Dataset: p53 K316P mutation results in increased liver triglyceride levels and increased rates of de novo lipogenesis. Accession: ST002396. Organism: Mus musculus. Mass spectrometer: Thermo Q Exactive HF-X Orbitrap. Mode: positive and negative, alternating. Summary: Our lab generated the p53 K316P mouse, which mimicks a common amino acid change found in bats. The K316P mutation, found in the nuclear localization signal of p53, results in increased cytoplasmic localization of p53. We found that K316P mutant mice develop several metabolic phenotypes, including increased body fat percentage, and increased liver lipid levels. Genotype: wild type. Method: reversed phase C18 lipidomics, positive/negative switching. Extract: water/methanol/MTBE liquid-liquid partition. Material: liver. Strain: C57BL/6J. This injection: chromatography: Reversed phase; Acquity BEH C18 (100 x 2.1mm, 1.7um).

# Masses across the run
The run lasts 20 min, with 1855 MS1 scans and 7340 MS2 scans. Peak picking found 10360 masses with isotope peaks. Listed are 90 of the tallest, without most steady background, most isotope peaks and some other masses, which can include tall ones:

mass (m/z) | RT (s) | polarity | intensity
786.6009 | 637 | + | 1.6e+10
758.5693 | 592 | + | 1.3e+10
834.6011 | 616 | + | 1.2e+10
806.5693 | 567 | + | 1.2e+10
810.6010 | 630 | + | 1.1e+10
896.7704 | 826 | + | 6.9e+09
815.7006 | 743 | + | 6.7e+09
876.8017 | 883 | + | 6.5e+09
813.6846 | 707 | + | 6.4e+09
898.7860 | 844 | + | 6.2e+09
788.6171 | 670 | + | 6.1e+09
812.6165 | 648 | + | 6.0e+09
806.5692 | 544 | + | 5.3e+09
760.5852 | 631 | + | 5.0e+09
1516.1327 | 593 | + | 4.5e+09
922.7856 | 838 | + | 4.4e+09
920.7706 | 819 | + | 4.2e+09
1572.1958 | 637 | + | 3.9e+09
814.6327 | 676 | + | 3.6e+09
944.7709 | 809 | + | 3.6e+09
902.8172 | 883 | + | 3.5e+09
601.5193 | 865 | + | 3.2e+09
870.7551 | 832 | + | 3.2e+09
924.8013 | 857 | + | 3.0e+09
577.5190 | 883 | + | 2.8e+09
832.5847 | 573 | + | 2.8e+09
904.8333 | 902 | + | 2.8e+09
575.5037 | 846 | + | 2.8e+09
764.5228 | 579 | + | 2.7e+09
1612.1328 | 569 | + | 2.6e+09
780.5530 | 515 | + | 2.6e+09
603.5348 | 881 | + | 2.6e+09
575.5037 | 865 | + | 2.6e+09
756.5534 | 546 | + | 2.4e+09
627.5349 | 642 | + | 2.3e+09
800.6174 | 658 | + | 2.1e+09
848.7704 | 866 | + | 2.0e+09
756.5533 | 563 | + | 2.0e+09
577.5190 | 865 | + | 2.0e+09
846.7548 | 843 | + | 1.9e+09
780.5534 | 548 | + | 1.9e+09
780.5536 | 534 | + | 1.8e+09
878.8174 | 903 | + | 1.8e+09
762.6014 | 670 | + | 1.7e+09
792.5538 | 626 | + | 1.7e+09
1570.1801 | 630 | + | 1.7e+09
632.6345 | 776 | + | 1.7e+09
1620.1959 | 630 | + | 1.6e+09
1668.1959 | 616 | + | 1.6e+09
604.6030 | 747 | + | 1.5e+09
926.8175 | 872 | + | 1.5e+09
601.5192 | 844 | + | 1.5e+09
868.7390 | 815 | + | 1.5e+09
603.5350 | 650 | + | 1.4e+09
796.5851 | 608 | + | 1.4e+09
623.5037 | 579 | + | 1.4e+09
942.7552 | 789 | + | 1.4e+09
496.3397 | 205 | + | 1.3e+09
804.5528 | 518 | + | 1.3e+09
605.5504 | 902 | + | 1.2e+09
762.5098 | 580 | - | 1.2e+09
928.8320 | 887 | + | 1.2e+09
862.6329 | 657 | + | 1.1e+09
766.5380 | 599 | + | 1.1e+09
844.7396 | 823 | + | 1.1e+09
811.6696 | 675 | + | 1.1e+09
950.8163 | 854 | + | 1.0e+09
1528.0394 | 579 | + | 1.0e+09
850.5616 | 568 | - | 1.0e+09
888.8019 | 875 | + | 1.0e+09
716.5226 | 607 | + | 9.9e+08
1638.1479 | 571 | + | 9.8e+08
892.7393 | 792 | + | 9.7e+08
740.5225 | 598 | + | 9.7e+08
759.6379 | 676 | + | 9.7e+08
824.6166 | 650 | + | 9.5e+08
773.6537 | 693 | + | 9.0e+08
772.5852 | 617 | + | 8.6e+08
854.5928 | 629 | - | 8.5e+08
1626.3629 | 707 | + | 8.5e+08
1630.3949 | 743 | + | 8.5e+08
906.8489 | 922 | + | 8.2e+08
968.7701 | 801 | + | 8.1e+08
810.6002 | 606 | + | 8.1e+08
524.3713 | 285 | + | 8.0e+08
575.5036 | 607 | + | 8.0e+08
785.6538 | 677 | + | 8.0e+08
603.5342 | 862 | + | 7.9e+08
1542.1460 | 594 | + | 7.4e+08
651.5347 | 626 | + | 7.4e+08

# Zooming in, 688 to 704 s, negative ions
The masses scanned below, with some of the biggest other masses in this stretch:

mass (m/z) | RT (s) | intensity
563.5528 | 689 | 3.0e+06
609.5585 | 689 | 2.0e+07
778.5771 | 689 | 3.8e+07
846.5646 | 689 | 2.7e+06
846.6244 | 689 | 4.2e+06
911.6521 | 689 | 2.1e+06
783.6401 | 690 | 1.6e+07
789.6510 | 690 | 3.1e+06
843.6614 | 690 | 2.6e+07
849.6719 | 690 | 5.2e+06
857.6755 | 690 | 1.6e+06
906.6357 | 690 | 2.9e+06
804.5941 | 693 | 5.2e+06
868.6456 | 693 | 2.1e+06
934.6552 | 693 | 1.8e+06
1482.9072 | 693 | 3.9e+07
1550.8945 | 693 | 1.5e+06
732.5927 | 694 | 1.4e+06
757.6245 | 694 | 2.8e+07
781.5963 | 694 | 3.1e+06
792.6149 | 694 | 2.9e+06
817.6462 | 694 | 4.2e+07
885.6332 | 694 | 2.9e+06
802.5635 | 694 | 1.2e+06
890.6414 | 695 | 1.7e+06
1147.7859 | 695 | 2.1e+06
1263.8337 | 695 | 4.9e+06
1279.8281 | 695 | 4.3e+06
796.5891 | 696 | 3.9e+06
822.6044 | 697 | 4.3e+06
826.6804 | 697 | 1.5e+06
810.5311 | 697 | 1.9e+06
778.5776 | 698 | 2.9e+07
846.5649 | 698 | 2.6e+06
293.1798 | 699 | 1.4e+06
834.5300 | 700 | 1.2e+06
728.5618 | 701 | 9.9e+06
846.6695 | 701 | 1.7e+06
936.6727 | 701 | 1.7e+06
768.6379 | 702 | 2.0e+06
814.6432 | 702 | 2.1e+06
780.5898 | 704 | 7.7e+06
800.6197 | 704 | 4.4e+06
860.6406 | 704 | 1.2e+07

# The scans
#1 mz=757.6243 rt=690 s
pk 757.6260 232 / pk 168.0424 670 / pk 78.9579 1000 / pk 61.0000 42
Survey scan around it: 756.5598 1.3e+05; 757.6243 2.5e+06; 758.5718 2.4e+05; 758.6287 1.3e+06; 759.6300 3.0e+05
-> Ion formula probably C43H86N2O6P-.

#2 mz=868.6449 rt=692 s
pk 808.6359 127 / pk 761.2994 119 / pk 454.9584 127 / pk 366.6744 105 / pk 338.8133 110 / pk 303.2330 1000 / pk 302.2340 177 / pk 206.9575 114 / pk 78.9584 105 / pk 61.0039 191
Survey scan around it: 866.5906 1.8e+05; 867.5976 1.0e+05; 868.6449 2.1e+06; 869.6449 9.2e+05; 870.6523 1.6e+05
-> Ion formula probably C49H91NO9P-. Another ion of the same compound would help confirm this.
Peak formulas, by exact mass:
78.9584 O3P-
206.9575 C4H2NO7P-•
302.2340 C16H32NO4-
303.2330 C20H31O2-

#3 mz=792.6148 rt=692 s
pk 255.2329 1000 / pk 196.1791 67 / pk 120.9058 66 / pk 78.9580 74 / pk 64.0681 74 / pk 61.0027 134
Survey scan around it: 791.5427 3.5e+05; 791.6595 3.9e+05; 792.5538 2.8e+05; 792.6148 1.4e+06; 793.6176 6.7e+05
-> Likely the lipid PC O-33:0 (C41H84NO7P, [M+CH3COO]-). This scan alone may not settle the call.
Peak formulas, by exact mass:
255.2329 C16H31O2-

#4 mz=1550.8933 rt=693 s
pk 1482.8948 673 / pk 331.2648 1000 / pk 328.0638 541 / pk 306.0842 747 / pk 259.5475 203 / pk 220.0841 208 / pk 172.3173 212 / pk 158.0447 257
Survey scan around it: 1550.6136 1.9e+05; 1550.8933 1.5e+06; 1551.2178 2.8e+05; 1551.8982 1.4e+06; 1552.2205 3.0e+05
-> Tentatively CCCCCCCCCCCCCC=CC(O)C(COC1OC(CO)C(OC2OC(CO)C(OC3OC(CO)C(O)C(O)C3NC(C)=O)C(OC3(C(=O)O)CC(O)C(NC(=O)CO)C(C(O)C(O)CO)O3)C2O)C(O)C1O)NC(=O)CCCCCCCCCCCCCCCCCCCCCCC or a related isomer (C73H133N3O27, [M-H+HCOONa]-). Another ion of the same compound would help confirm this.
Peak formulas, by exact mass:
158.0447 C4H9NNaO4-
220.0841 C8H14NO6-
306.0842 C11H16NO9-
331.2648 C22H35O2-

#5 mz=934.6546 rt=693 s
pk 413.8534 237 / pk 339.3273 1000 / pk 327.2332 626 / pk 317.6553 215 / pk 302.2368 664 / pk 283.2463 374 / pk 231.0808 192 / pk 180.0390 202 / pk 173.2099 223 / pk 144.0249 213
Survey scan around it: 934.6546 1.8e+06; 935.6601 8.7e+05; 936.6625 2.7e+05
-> Ion formula probably C53H93NO10P-.

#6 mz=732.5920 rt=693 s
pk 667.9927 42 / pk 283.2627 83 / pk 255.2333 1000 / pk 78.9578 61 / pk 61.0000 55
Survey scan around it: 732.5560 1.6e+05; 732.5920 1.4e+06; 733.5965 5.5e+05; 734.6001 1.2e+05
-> Elutes with scan 3, and together they fit one molecule, C41H84NO7P, as [M+CH3COO]- there and [M-H]- here. Likely the lipid PE O-36:0 (C41H84NO7P, [M-H]-). This scan alone may not settle the call.
Peak formulas, by exact mass:
255.2333 C16H31O2-

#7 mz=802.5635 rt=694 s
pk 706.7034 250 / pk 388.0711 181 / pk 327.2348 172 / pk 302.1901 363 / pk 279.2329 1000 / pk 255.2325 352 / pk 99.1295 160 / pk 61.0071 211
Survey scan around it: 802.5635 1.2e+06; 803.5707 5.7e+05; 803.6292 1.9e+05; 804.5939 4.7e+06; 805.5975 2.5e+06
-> Tentatively the lipid PC 34:2 (C42H80NO8P, [M+HCOO]-).
Peak formulas, by exact mass:
279.2329 C18H31O2-
302.1901 C15H29NO3P-
327.2348 C22H31O2-

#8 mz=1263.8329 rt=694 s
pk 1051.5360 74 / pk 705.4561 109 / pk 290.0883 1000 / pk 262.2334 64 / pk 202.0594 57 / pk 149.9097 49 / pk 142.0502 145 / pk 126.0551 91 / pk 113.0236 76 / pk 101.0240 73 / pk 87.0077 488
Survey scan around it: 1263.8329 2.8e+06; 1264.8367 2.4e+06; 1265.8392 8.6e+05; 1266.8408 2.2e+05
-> Likely formula C65H120N2O21 ([M-H]-, ion C65H119N2O21-). Likely class: Sphingolipids.
Peak formulas, by exact mass:
101.0240 C4H5O3-
290.0883 C11H16NO8-
Ranked candidates for C65H120N2O21 [M-H]-:
28% GM3 d18:1/24:0, CCCCCCCCCCCCCC=CC(O)C(COC1OC(CO)C(OC2OC(CO)C(O)C(OC3(C(=O)O)CC(O)C(NC(C)=O)C(C(O)C(O)CO)O3)C2O)C(O)C1O)NC(=O)CCCCCCCCCCCCCCCCCCCCCCC
10% GM3 d20:1/22:0, CCCCCCCCCCCCCCCC=CC(O)C(COC1OC(CO)C(OC2OC(CO)C(O)C(OC3(C(=O)O)CC(O)C(NC(C)=O)C(C(O)C(O)CO)O3)C2O)C(O)C1O)NC(=O)CCCCCCCCCCCCCCCCCCCCC
62% something else

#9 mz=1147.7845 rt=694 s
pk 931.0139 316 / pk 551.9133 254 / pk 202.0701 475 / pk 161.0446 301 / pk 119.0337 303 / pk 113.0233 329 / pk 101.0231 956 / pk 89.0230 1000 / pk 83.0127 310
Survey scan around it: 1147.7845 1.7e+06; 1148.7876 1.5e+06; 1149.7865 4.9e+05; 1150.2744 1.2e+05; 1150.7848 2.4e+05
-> Likely formula C60H112N2O18 ([M-H]-, ion C60H111N2O18-).

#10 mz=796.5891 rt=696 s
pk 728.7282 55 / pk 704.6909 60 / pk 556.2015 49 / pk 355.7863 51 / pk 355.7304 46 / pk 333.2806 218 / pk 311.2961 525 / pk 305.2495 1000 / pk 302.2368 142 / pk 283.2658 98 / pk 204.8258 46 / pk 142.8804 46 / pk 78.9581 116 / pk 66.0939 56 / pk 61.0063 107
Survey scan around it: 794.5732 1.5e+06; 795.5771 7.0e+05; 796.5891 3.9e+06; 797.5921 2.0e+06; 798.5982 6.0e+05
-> Tentatively the lipid PE 40:3 (C45H84NO8P, [M-H]-). This scan alone may not settle the call.
Peak formulas, by exact mass:
283.2658 C18H35O2-
305.2495 C20H33O2-
311.2961 C20H39O2-
333.2806 C22H37O2-

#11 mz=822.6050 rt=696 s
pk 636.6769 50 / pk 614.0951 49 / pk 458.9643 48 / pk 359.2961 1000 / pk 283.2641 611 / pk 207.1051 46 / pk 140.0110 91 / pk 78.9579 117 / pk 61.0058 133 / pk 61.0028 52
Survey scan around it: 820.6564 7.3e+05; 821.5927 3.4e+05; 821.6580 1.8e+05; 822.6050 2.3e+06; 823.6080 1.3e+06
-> Level 3: PE 18:0_24:4 | C47H86NO8P | [M-H]-. Chain lengths come from the fragments; sn-positions and double-bond positions are open.
Peak formulas, by exact mass:
359.2961 C24H39O2-

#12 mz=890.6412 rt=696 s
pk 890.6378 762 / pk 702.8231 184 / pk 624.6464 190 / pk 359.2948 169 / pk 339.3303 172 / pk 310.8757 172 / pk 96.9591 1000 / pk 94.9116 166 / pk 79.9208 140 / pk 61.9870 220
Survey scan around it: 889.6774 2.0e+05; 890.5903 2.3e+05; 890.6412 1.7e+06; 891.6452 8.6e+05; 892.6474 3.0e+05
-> Ion formula probably C48H92NO11S-.

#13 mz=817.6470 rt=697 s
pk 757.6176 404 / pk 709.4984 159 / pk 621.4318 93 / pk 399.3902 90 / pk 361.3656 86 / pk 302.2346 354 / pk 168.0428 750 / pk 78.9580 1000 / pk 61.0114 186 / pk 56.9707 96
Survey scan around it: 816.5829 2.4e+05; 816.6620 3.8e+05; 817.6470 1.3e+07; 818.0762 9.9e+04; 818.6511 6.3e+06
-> The ion is C45H90N2O8P-. This scan alone may not settle the call.

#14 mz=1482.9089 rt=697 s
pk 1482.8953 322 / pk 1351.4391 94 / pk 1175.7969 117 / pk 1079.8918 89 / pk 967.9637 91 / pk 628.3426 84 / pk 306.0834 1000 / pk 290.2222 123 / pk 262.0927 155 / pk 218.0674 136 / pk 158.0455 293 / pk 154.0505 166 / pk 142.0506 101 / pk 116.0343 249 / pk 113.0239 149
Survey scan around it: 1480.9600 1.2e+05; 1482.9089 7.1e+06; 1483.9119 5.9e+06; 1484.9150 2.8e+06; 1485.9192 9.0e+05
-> Elutes with scan 4, and together they fit one molecule, C73H133N3O27, as [M-H+HCOONa]- there and [M-H]- here. Tentatively CCCCCCCCCCCCCC=CC(O)C(COC1OC(CO)C(OC2OC(CO)C(OC3OC(CO)C(O)C(O)C3NC(C)=O)C(OC3(C(=O)O)CC(O)C(NC(=O)CO)C(C(O)C(O)CO)O3)C2O)C(O)C1O)NC(=O)CCCCCCCCCCCCCCCCCCCCCCC or a related isomer (C73H133N3O27, [M-H]-).
Peak formulas, by exact mass:
113.0239 C5H5O3-
142.0506 C6H8NO3-
158.0455 C6H8NO4-
218.0674 C8H12NO6-
306.0834 C11H16NO9-
1482.8953 C73H132N3O27- precursor
Ranked candidates for C73H133N3O27 [M-H]-:
17% CCCCCCCCCCCCCC=CC(O)C(COC1OC(CO)C(OC2OC(CO)C(OC3OC(CO)C(O)C(O)C3NC(C)=O)C(OC3(C(=O)O)CC(O)C(NC(=O)CO)C(C(O)C(O)CO)O3)C2O)C(O)C1O)NC(=O)CCCCCCCCCCCCCCCCCCCCCCC
83% something else

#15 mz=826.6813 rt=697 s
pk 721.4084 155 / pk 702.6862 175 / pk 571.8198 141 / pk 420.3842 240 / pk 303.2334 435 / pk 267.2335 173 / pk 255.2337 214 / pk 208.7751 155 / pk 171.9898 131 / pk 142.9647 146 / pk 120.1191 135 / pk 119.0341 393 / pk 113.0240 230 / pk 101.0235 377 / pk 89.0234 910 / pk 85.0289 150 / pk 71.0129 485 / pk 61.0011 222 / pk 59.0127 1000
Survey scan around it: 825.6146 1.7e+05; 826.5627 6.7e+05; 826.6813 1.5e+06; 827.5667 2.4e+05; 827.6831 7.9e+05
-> Ion formula probably C48H92NO9-. Another ion of the same compound would help confirm this.

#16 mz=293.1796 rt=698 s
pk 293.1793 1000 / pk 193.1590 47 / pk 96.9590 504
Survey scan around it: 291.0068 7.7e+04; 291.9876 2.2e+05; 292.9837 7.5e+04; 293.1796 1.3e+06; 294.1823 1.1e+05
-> Likely formula C14H30O4S ([M-H]-, ion C14H29O4S-).

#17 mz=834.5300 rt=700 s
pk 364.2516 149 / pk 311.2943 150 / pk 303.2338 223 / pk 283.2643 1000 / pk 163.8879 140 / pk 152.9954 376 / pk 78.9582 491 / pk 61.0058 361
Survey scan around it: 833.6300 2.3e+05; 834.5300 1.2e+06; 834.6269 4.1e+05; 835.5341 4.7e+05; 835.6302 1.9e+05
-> [M-H]- of PS 40:6, C46H78NO10P.

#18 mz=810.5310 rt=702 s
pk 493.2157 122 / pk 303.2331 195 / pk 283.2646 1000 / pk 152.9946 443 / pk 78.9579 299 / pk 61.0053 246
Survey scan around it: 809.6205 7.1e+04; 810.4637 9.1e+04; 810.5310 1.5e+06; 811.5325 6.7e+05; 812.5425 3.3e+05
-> The ion is C44H77NO10P-. Likely class: Glycerophospholipids.
Peak formulas, by exact mass:
283.2646 C18H35O2-
303.2331 C20H31O2-

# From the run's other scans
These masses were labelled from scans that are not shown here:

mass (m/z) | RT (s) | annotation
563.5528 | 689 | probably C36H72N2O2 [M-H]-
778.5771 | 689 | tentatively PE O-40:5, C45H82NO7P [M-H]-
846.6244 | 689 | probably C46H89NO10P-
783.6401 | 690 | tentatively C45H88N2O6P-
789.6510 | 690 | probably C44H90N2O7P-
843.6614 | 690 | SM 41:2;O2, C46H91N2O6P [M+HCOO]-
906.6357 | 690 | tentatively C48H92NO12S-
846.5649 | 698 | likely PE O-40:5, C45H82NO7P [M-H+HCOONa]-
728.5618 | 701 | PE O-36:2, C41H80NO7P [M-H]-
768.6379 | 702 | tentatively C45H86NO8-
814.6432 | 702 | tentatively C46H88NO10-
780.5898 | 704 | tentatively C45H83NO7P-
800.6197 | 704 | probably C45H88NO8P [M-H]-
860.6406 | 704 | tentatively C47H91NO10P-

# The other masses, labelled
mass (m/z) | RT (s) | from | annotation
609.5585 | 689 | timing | probably [M+HCOO]- of the molecule that gives 563.5528 (C36H72N2O2)
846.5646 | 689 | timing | probably [M-H+HCOONa]- of the molecule that gives 778.5771 (tentatively PE O-40:5)
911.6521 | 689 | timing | probably [M+HCOO+HCOONa]- of the molecule that gives 843.6614 (SM 41:2;O2)
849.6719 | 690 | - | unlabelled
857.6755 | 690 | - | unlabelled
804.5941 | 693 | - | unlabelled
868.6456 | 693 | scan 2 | tentatively C49H91NO9P-
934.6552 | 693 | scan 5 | tentatively C53H93NO10P-
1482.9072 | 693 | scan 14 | tentatively CCCCCCCCCCCCCC=CC(O)C(COC1OC(CO)C(OC2OC(CO)C(OC3OC(CO)C(O)C(O)C3NC(C)=O)C(OC3(C(=O)O)CC(O)C(NC(=O)CO)C(C(O)C(O)CO)O3)C2O)C(O)C1O)NC(=O)CCCCCCCCCCCCCCCCCCCCCCC or an isomer, C73H133N3O27 [M-H]-
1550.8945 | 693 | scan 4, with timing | probably [M-H+HCOONa]- of the molecule that gives 1482.9072 (C73H133N3O27)
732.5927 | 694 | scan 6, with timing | probably [M-H]- of the molecule that gives 792.6149 (likely PC O-33:0)
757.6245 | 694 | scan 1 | tentatively C43H86N2O6P-
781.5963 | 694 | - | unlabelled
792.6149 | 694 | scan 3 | likely PC O-33:0, C41H84NO7P [M+CH3COO]-
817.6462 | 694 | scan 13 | probably C45H90N2O8P-
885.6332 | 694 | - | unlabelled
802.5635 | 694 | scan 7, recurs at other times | tentatively PC 34:2, C42H80NO8P [M+HCOO]- (perhaps background, or a peak's tail)
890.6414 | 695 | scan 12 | tentatively C48H92NO11S-
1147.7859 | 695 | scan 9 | probably C60H112N2O18 [M-H]-
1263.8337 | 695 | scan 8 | probably C65H120N2O21 [M-H]-
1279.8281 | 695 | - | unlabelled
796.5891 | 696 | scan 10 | tentatively PE 40:3, C45H84NO8P [M-H]-
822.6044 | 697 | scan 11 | PE 18:0_24:4, C47H86NO8P [M-H]-
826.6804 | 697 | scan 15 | tentatively C48H92NO9-
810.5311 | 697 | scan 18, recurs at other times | C44H77NO10P- (perhaps background, or a peak's tail)
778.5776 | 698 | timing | probably [M-H]- of the molecule that gives 846.5649 (likely PE O-40:5)
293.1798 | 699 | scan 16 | probably C14H30O4S [M-H]-
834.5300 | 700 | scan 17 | likely PS 40:6, C46H78NO10P [M-H]-
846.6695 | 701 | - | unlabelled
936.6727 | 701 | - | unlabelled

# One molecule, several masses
- At 689 s, 2 masses probably come from one molecule, tentatively PE O-40:5 (C45H82NO7P): 778.5771 [M-H]- and 846.5646 [M-H+HCOONa]-.
- At 689 s, 2 masses probably come from one molecule, C36H72N2O2: 563.5528 [M-H]- and 609.5585 [M+HCOO]-.
- At 690 s, 2 masses probably come from one molecule, SM 41:2;O2 (C46H91N2O6P): 843.6614 [M+HCOO]- and 911.6521 [M+HCOO+HCOONa]-.
- At 693 s, 2 masses probably come from one molecule, tentatively CCCCCCCCCCCCCC=CC(O)C(COC1OC(CO)C(OC2OC(CO)C(OC3OC(CO)C(O)C(O)C3NC(C)=O)C(OC3(C(=O)O)CC(O)C(NC(=O)CO)C(C(O)C(O)CO)O3)C2O)C(O)C1O)NC(=O)CCCCCCCCCCCCCCCCCCCCCCC or an isomer (C73H133N3O27): 1482.9072 [M-H]- and 1550.8945 [M-H+HCOONa]-.
- At 694 s, 2 masses probably come from one molecule, likely PC O-33:0 (C41H84NO7P): 792.6149 [M+CH3COO]- and 732.5927 [M-H]-.
- At 698 s, 2 masses probably come from one molecule, likely PE O-40:5 (C45H82NO7P): 846.5649 [M-H+HCOONa]- and 778.5776 [M-H]-.